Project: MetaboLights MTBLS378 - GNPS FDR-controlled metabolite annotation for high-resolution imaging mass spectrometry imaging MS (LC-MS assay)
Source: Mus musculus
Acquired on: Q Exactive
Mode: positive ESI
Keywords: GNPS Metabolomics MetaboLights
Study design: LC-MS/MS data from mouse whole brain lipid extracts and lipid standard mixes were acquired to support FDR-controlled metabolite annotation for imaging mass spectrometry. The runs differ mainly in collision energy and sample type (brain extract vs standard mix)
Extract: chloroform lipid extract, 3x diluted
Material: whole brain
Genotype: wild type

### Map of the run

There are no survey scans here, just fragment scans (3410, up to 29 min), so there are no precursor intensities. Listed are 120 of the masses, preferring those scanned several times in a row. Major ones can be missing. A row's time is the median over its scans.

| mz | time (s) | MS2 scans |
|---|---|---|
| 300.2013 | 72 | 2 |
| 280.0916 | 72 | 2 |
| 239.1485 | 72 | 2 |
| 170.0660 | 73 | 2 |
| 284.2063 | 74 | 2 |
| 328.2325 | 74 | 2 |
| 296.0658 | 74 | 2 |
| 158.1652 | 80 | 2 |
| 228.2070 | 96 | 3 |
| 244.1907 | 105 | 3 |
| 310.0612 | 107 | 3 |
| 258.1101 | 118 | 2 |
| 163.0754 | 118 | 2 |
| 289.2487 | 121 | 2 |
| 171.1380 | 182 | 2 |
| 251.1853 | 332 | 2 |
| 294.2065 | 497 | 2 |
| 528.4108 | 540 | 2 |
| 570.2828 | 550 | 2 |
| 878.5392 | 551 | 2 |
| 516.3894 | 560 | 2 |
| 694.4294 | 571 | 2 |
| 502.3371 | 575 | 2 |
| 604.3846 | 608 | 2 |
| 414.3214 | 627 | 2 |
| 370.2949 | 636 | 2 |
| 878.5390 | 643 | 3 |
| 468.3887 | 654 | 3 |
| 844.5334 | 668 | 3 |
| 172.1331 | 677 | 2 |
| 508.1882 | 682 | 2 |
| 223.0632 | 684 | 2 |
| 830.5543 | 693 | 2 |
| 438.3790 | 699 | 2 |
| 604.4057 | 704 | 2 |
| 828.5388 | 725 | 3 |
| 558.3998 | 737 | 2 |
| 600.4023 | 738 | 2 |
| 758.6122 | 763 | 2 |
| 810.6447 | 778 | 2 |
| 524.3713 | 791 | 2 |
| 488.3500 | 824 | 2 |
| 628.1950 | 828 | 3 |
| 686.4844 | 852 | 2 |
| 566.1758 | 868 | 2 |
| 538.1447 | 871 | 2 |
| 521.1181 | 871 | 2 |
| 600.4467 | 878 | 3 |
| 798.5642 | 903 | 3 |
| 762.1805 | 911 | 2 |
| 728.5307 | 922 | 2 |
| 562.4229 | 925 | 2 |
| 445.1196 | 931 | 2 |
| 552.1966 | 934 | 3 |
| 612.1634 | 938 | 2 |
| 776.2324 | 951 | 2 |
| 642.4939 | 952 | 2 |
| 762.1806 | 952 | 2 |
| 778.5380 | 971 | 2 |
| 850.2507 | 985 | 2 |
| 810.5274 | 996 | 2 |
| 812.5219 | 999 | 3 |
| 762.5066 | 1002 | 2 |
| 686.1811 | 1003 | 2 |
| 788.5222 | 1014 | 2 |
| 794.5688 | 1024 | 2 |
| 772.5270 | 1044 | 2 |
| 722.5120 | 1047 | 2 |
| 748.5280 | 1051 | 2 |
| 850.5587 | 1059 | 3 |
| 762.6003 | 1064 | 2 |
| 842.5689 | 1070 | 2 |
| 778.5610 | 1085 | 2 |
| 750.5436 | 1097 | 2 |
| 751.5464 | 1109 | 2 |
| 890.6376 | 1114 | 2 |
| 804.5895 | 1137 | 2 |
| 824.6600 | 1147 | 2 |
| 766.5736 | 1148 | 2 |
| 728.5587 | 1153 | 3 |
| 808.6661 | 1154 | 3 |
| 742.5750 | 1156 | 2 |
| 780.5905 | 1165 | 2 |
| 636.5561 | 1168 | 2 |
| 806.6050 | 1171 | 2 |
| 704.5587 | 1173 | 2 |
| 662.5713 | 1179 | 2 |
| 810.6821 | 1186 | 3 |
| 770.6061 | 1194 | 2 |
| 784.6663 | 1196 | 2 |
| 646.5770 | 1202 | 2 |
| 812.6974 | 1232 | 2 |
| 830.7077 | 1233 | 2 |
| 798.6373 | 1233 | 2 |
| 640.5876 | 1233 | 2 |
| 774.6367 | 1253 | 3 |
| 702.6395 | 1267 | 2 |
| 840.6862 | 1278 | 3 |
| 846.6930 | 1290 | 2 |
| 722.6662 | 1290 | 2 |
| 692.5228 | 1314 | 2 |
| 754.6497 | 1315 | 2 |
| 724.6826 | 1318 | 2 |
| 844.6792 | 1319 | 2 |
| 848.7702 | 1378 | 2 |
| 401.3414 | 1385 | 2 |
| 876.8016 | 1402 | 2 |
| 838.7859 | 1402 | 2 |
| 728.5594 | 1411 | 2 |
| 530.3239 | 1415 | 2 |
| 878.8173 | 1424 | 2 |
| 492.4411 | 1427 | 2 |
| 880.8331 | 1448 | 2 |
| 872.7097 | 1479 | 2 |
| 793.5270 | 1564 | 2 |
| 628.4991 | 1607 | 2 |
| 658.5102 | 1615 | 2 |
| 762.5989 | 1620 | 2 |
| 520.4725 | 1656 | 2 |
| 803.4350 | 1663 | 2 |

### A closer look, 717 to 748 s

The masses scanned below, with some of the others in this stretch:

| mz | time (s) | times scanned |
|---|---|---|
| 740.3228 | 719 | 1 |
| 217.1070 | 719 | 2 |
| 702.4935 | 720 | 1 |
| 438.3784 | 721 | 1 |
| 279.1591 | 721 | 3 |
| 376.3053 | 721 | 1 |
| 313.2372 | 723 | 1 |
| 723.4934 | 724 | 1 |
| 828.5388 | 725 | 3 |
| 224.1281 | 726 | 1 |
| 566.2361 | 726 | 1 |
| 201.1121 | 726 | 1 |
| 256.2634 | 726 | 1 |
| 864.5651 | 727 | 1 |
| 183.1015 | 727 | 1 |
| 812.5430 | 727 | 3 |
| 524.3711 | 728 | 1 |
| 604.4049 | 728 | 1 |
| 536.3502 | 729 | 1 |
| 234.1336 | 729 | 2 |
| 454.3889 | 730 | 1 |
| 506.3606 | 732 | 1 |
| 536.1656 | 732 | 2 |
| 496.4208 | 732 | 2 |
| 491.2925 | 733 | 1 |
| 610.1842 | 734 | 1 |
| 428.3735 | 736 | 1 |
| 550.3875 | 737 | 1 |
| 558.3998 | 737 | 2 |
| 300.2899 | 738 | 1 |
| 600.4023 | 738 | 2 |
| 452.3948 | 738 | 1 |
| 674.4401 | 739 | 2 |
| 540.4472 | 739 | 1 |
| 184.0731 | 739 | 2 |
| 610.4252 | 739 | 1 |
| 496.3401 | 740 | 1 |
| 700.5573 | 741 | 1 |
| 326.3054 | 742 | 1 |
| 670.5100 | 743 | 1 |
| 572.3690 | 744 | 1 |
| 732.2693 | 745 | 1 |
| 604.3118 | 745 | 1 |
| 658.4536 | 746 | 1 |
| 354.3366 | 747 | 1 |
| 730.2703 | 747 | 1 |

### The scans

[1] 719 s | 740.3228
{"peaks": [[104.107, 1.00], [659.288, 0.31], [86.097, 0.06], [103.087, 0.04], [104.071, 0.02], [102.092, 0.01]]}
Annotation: Low-mass fragments fit 104.107 C5H14NO+, 86.097 C5H12N+. Commonly read as 104.107 (choline), though other structures fit.

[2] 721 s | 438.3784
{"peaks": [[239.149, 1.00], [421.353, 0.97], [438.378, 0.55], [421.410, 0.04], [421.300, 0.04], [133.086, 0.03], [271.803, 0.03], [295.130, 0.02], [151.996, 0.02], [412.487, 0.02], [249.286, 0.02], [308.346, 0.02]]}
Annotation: C23H52NO6+; most likely C23H48O6 as [M+NH4]+. No structure assigned. (p = 0.94).
Structure candidates for C23H48O6 [M+NH4]+, most likely first: 0.16 2-[2-[2-[2-(2-tridecoxyethoxy)ethoxy]ethoxy]ethoxy]ethanol, CCCCCCCCCCCCCOCCOCCOCCOCCOCCO | 0.08 CCCCCCCCCCCC(C)OCCOCCOCCOCCOCCO (in silico) | 0.03 CC(C)CC(C)CCCC(C)CCOCCOCCOCCOCCOCCO | 0.73 not listed

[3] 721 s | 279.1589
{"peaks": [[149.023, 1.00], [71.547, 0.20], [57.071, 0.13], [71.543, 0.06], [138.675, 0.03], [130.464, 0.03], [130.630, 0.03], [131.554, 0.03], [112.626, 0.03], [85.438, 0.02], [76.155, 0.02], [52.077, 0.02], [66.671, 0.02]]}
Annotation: [M+H]+ of C16H22O4; a weak lead is Dibutyl phthalate, CCCCOC(=O)c1ccccc1C(=O)OCCCC or something close to it. (p = 0.53).
Structure candidates for C16H22O4 [M+H]+, most likely first: 0.43 Dibutyl phthalate, CCCCOC(=O)c1ccccc1C(=O)OCCCC | 0.09 Diisobutyl phthalate, CC(C)COC(=O)c1ccccc1C(=O)OCC(C)C | 0.05 Octyl hydrogen phthalate, CCCCCCCCOC(=O)c1ccccc1C(=O)O | 0.04 Butyl isobutyl phthalate, CCCCOC(=O)c1ccccc1C(=O)OCC(C)C | 0.39 not listed

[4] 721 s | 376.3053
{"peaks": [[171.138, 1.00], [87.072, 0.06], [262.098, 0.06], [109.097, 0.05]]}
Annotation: The ion is C20H42NO5+. (p = 0.93)

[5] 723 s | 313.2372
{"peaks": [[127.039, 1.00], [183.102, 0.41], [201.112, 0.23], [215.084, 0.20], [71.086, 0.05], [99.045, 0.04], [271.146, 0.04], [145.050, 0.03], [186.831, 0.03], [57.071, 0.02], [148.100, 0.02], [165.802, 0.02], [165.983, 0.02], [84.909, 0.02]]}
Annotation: C18H33O4+; most likely C18H32O4 as [M+H]+. No structure assigned. (p = 0.89)

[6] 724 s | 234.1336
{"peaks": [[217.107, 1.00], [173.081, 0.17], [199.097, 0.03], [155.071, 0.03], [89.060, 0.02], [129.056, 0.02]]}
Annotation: The ion is C10H20NO5+. (p = 1.00)

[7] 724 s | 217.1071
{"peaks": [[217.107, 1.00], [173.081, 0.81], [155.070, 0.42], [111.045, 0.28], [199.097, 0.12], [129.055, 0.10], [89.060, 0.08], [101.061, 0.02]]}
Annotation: The ion is C10H17O5+. (p = 0.93)

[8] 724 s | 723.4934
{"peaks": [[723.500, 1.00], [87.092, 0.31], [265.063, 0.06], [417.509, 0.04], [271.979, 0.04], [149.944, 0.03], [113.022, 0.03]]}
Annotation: The ion is C39H73NaO8P+. A better scan would help confirm this.

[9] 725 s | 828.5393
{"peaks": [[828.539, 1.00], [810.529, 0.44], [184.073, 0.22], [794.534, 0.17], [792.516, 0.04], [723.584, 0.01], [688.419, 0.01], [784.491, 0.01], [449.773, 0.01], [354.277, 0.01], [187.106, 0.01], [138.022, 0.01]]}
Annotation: Neutral losses: H2O to 810.529. C44H79NO11P+; most likely C44H78NO11P as [M+H]+. No structure assigned. A better scan would help confirm this. (p = 0.81).
Structure candidates for C44H78NO11P [M+H]+, most likely first: 0.37 CCCCCC=CCC1C(=CC2OC2CCCC(=O)OC(COC(=O)CCCCCCCCCCCCCCC)COP(=O)([O-])OCC[N+](C)(C)C)C(=O)CC1O | 0.04 CCCCCCCCCCCCCCCC(=O)OCC(COP(=O)([O-])OCC[N+](C)(C)C)OC(=O)CCCC=CCC1OC1C=C1C(=O)CC(O)C1CCCCC | 0.03 CCCCCC=CCC1OC1C=C1C(=O)CC(O)C1CCCC(=O)OC(COC(=O)CCCCCCCCCCCCCCC)COP(=O)([O-])OCC[N+](C)(C)C | 0.56 not listed

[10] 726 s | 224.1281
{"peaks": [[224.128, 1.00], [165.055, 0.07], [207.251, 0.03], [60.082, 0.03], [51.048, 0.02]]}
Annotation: The ion is C12H18NO3+. (p = 0.90)

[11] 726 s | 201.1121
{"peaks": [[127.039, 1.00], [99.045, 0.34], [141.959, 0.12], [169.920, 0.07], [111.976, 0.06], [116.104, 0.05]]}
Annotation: C10H17O4+; most likely C10H16O4 as [M+H]+. No structure assigned. (p = 0.71)

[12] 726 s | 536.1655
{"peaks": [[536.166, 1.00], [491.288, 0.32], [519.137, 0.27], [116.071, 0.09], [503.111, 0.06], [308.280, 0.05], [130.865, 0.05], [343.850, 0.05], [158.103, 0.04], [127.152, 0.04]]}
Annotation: Likely siloxane background ion. A better scan would help confirm this. (p = 0.93)

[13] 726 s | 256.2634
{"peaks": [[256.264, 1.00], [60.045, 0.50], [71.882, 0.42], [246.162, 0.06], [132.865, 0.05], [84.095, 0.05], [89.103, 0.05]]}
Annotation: Tentative composition C16H34NO+.

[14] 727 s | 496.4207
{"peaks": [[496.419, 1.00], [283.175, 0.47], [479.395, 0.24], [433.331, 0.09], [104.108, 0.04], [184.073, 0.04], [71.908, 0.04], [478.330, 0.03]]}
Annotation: Neutral losses: NH3 to 479.395. Tentative composition C26H58NO7+. This spectrum alone may not be enough to confirm it. (p = 0.66).
Structure candidates for C26H54O7 [M+NH4]+, most likely first: 0.33 3,6,9,12,15,18-Hexaoxadotriacontan-1-ol, CCCCCCCCCCCCCCOCCOCCOCCOCCOCCOCCO | 0.67 not listed

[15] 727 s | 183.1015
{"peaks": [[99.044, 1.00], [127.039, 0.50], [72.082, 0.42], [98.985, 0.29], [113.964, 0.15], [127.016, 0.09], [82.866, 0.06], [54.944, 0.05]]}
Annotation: Neutral losses: C4H8 to 127.039. Tentative composition C10H15O3+. (p = 0.79).
Structure candidates for C10H14O3 [M+H]+, most likely first: 0.19 5-butan-2-yloxy-3-methylfuran-2-carbaldehyde, CCC(C)Oc1cc(C)c(C=O)o1 | 0.06 3-methoxy-4-pent-4-enyl-2H-furan-5-one, C=CCCCC1=C(OC)COC1=O | 0.03 3,4-dihydroxy-2-(3-methylbut-2-enyl)cyclopent-2-en-1-one, CC(C)=CCC1=C(O)C(O)CC1=O | 0.72 not listed

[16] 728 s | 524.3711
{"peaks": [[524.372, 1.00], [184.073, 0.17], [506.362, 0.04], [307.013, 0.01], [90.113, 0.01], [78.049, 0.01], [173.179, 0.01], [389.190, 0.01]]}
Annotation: The ion is C26H55NO7P+. (p = 0.98)

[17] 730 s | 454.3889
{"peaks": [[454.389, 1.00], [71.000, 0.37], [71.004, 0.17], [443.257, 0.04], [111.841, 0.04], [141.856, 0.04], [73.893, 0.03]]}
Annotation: The ion is C27H52NO4+. A better scan would help confirm this. (p = 0.98)

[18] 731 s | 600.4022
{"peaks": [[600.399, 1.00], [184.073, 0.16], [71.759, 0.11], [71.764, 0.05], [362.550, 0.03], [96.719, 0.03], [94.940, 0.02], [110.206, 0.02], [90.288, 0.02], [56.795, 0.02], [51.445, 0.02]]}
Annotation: The ion is C32H59NO7P+. A better scan would help confirm this.

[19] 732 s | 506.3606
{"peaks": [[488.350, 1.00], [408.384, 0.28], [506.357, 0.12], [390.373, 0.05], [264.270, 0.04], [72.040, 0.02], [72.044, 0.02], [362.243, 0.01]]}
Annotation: Neutral losses: H2O to 488.350, H3PO4 to 408.384. C26H53NO6P+; most likely C26H52NO6P as [M+H]+. No structure assigned. (p = 0.84) Class: Sphingolipids.

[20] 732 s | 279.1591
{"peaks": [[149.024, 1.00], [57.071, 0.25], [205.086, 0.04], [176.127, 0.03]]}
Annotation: C16H23O4+; most likely C16H22O4 as [M+H]+. No structure assigned. (p = 1.00) Class: Benzene and substituted derivatives.

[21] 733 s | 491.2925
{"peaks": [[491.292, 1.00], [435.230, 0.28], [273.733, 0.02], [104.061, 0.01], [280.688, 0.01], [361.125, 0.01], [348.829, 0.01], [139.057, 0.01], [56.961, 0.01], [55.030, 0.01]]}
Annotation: Neutral losses: C4H8 to 435.230. C28H44O5P+; most likely C28H43O5P as [M+H]+. No structure assigned. A better scan would help confirm this. (p = 0.91)

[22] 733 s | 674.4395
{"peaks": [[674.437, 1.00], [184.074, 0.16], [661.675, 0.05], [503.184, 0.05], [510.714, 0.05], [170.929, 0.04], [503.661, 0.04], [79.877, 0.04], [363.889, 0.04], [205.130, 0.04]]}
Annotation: Likely the lipid PS O-29:3 (C35H64NO9P, [M+H]+).

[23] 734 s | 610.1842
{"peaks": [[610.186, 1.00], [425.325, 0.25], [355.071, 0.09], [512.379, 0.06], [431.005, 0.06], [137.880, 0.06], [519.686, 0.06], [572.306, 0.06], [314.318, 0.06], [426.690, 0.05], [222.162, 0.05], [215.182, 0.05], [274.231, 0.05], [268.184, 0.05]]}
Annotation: Likely siloxane background ion. A better scan would help confirm this. (p = 0.93)

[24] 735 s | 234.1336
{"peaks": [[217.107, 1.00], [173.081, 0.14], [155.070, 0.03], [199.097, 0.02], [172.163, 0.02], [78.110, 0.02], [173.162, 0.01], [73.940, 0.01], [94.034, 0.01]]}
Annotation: [M+NH4]+ of C10H16O5: Lactone G (AA-DEG), O=C1CCCCC(=O)OCCOCCO1, or an isomer much like it. (p = 0.94).
Structure candidates for C10H16O5 [M+NH4]+, most likely first: 0.46 Lactone G (AA-DEG), O=C1CCCCC(=O)OCCOCCO1 | 0.54 not listed

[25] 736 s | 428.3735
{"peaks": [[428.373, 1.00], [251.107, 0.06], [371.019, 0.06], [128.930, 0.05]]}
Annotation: Tentative composition C25H50NO4+.

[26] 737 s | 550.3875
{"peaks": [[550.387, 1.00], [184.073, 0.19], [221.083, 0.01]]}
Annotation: The ion is C28H57NO7P+. A better scan would help confirm this. (p = 0.97)

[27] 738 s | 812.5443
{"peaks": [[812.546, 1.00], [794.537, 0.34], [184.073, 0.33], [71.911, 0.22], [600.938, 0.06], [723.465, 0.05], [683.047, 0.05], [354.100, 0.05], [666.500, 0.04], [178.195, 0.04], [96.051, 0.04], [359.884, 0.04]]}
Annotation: Neutral losses: H2O to 794.537. C44H79NO10P+; most likely C44H78NO10P as [M+H]+. No structure assigned. (p = 0.74)

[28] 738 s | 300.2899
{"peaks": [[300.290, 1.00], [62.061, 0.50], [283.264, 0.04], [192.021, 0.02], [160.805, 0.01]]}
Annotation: [M+H]+ of C18H37NO2; a weak lead is Palmitoylethanolamide, CCCCCCCCCCCCCCCC(=O)NCCO or something close to it. (p = 0.60) Class: Organonitrogen compounds.

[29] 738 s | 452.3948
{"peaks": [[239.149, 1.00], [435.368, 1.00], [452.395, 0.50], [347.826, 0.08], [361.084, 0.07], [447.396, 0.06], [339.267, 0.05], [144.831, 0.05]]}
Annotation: Neutral losses: NH3 to 435.368. Tentative composition C24H54NO6+. (p = 0.52).
Structure candidates for C24H50O6 [M+NH4]+, most likely first: 0.14 CCCCCCCCCCCCCCOCCOCCOCCOCCOCCO | 0.86 not listed

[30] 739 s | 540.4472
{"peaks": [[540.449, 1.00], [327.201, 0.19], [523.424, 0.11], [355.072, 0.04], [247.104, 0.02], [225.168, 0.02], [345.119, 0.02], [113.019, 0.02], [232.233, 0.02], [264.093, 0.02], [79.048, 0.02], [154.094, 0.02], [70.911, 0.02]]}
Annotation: Neutral losses: NH3 to 523.424. [M+NH4]+ of C28H58O8; a weak lead is CCCCCCCCCCCCCCOCCOCCOCCOCCOCCOCCOCCO or something close to it. (p = 0.56) Class: Organooxygen compounds. A better scan would help confirm this.

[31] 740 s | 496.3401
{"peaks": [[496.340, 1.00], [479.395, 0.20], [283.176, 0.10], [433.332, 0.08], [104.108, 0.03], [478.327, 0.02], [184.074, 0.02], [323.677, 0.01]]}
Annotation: The ion is C24H51NO7P+. A better scan would help confirm this.

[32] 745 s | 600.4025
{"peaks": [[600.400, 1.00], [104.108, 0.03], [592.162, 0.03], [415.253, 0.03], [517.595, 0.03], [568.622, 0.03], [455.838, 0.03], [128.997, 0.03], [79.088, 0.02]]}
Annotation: A weak lead: LPC 24:4, C32H58NO7P, [M+H]+.

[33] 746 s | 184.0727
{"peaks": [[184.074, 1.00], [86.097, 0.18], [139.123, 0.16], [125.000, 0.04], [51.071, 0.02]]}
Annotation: The ion is C5H15NO4P+. Possibly formed in the source. (p = 1.00)

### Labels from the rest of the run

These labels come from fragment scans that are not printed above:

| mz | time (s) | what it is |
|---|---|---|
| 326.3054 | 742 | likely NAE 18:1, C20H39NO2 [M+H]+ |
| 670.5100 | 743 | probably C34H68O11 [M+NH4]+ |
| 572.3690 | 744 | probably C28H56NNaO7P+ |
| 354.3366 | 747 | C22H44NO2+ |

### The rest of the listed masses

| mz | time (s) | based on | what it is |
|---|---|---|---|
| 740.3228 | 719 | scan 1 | unlabelled |
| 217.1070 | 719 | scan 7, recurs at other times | C10H17O5+ (perhaps background, or a peak's tail) |
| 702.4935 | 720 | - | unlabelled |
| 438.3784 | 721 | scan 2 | probably C23H48O6 [M+NH4]+ |
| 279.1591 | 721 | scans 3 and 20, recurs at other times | tentatively Dibutyl phthalate or an isomer, C16H22O4 [M+H]+, usually a lab contaminant (perhaps background, or a peak's tail) |
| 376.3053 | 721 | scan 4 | C20H42NO5+ |
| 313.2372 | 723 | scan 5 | probably C18H32O4 [M+H]+ |
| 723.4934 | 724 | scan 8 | probably C39H73NaO8P+ |
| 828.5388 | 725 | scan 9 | probably C44H78NO11P [M+H]+ |
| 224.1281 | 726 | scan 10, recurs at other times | C12H18NO3+ (perhaps background, or a peak's tail) |
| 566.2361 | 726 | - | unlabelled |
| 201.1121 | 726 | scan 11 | probably C10H16O4 [M+H]+ |
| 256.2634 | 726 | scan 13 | tentatively C16H34NO+ |
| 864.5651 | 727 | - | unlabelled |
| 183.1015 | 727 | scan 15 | tentatively C10H15O3+ |
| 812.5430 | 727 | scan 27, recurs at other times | probably C44H78NO10P [M+H]+ (perhaps background, or a peak's tail) |
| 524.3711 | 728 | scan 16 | C26H55NO7P+ |
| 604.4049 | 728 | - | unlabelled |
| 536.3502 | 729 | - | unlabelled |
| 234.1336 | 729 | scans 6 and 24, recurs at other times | Lactone G (AA-DEG) or an isomer, C10H16O5 [M+NH4]+, usually a lab contaminant (perhaps background, or a peak's tail) |
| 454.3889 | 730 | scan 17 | probably C27H52NO4+ |
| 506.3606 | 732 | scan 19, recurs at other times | probably C26H52NO6P [M+H]+ (perhaps background, or a peak's tail) |
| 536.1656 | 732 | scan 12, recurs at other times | probably a siloxane background ion (perhaps background, or a peak's tail) |
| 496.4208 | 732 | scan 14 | tentatively C26H58NO7+ |
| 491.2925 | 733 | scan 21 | probably C28H43O5P [M+H]+ |
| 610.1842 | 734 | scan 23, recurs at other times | probably a siloxane background ion (perhaps background, or a peak's tail) |
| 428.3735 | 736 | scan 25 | tentatively C25H50NO4+ |
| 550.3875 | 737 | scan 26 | probably C28H57NO7P+ |
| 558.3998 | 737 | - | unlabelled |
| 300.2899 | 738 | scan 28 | tentatively Palmitoylethanolamide or an isomer, C18H37NO2 [M+H]+ |
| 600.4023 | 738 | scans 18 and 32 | tentatively LPC 24:4, C32H58NO7P [M+H]+ |
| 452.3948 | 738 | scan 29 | tentatively C24H54NO6+ |
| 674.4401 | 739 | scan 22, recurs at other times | likely PS O-29:3, C35H64NO9P [M+H]+ (perhaps background, or a peak's tail) |
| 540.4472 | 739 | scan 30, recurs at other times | tentatively CCCCCCCCCCCCCCOCCOCCOCCOCCOCCOCCOCCO or an isomer, C28H58O8 [M+NH4]+, usually a lab contaminant (perhaps background, or a peak's tail) |
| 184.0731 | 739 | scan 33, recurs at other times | C5H15NO4P+ (perhaps background, or a peak's tail) |
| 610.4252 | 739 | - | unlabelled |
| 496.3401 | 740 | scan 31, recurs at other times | probably C24H51NO7P+ (perhaps background, or a peak's tail) |
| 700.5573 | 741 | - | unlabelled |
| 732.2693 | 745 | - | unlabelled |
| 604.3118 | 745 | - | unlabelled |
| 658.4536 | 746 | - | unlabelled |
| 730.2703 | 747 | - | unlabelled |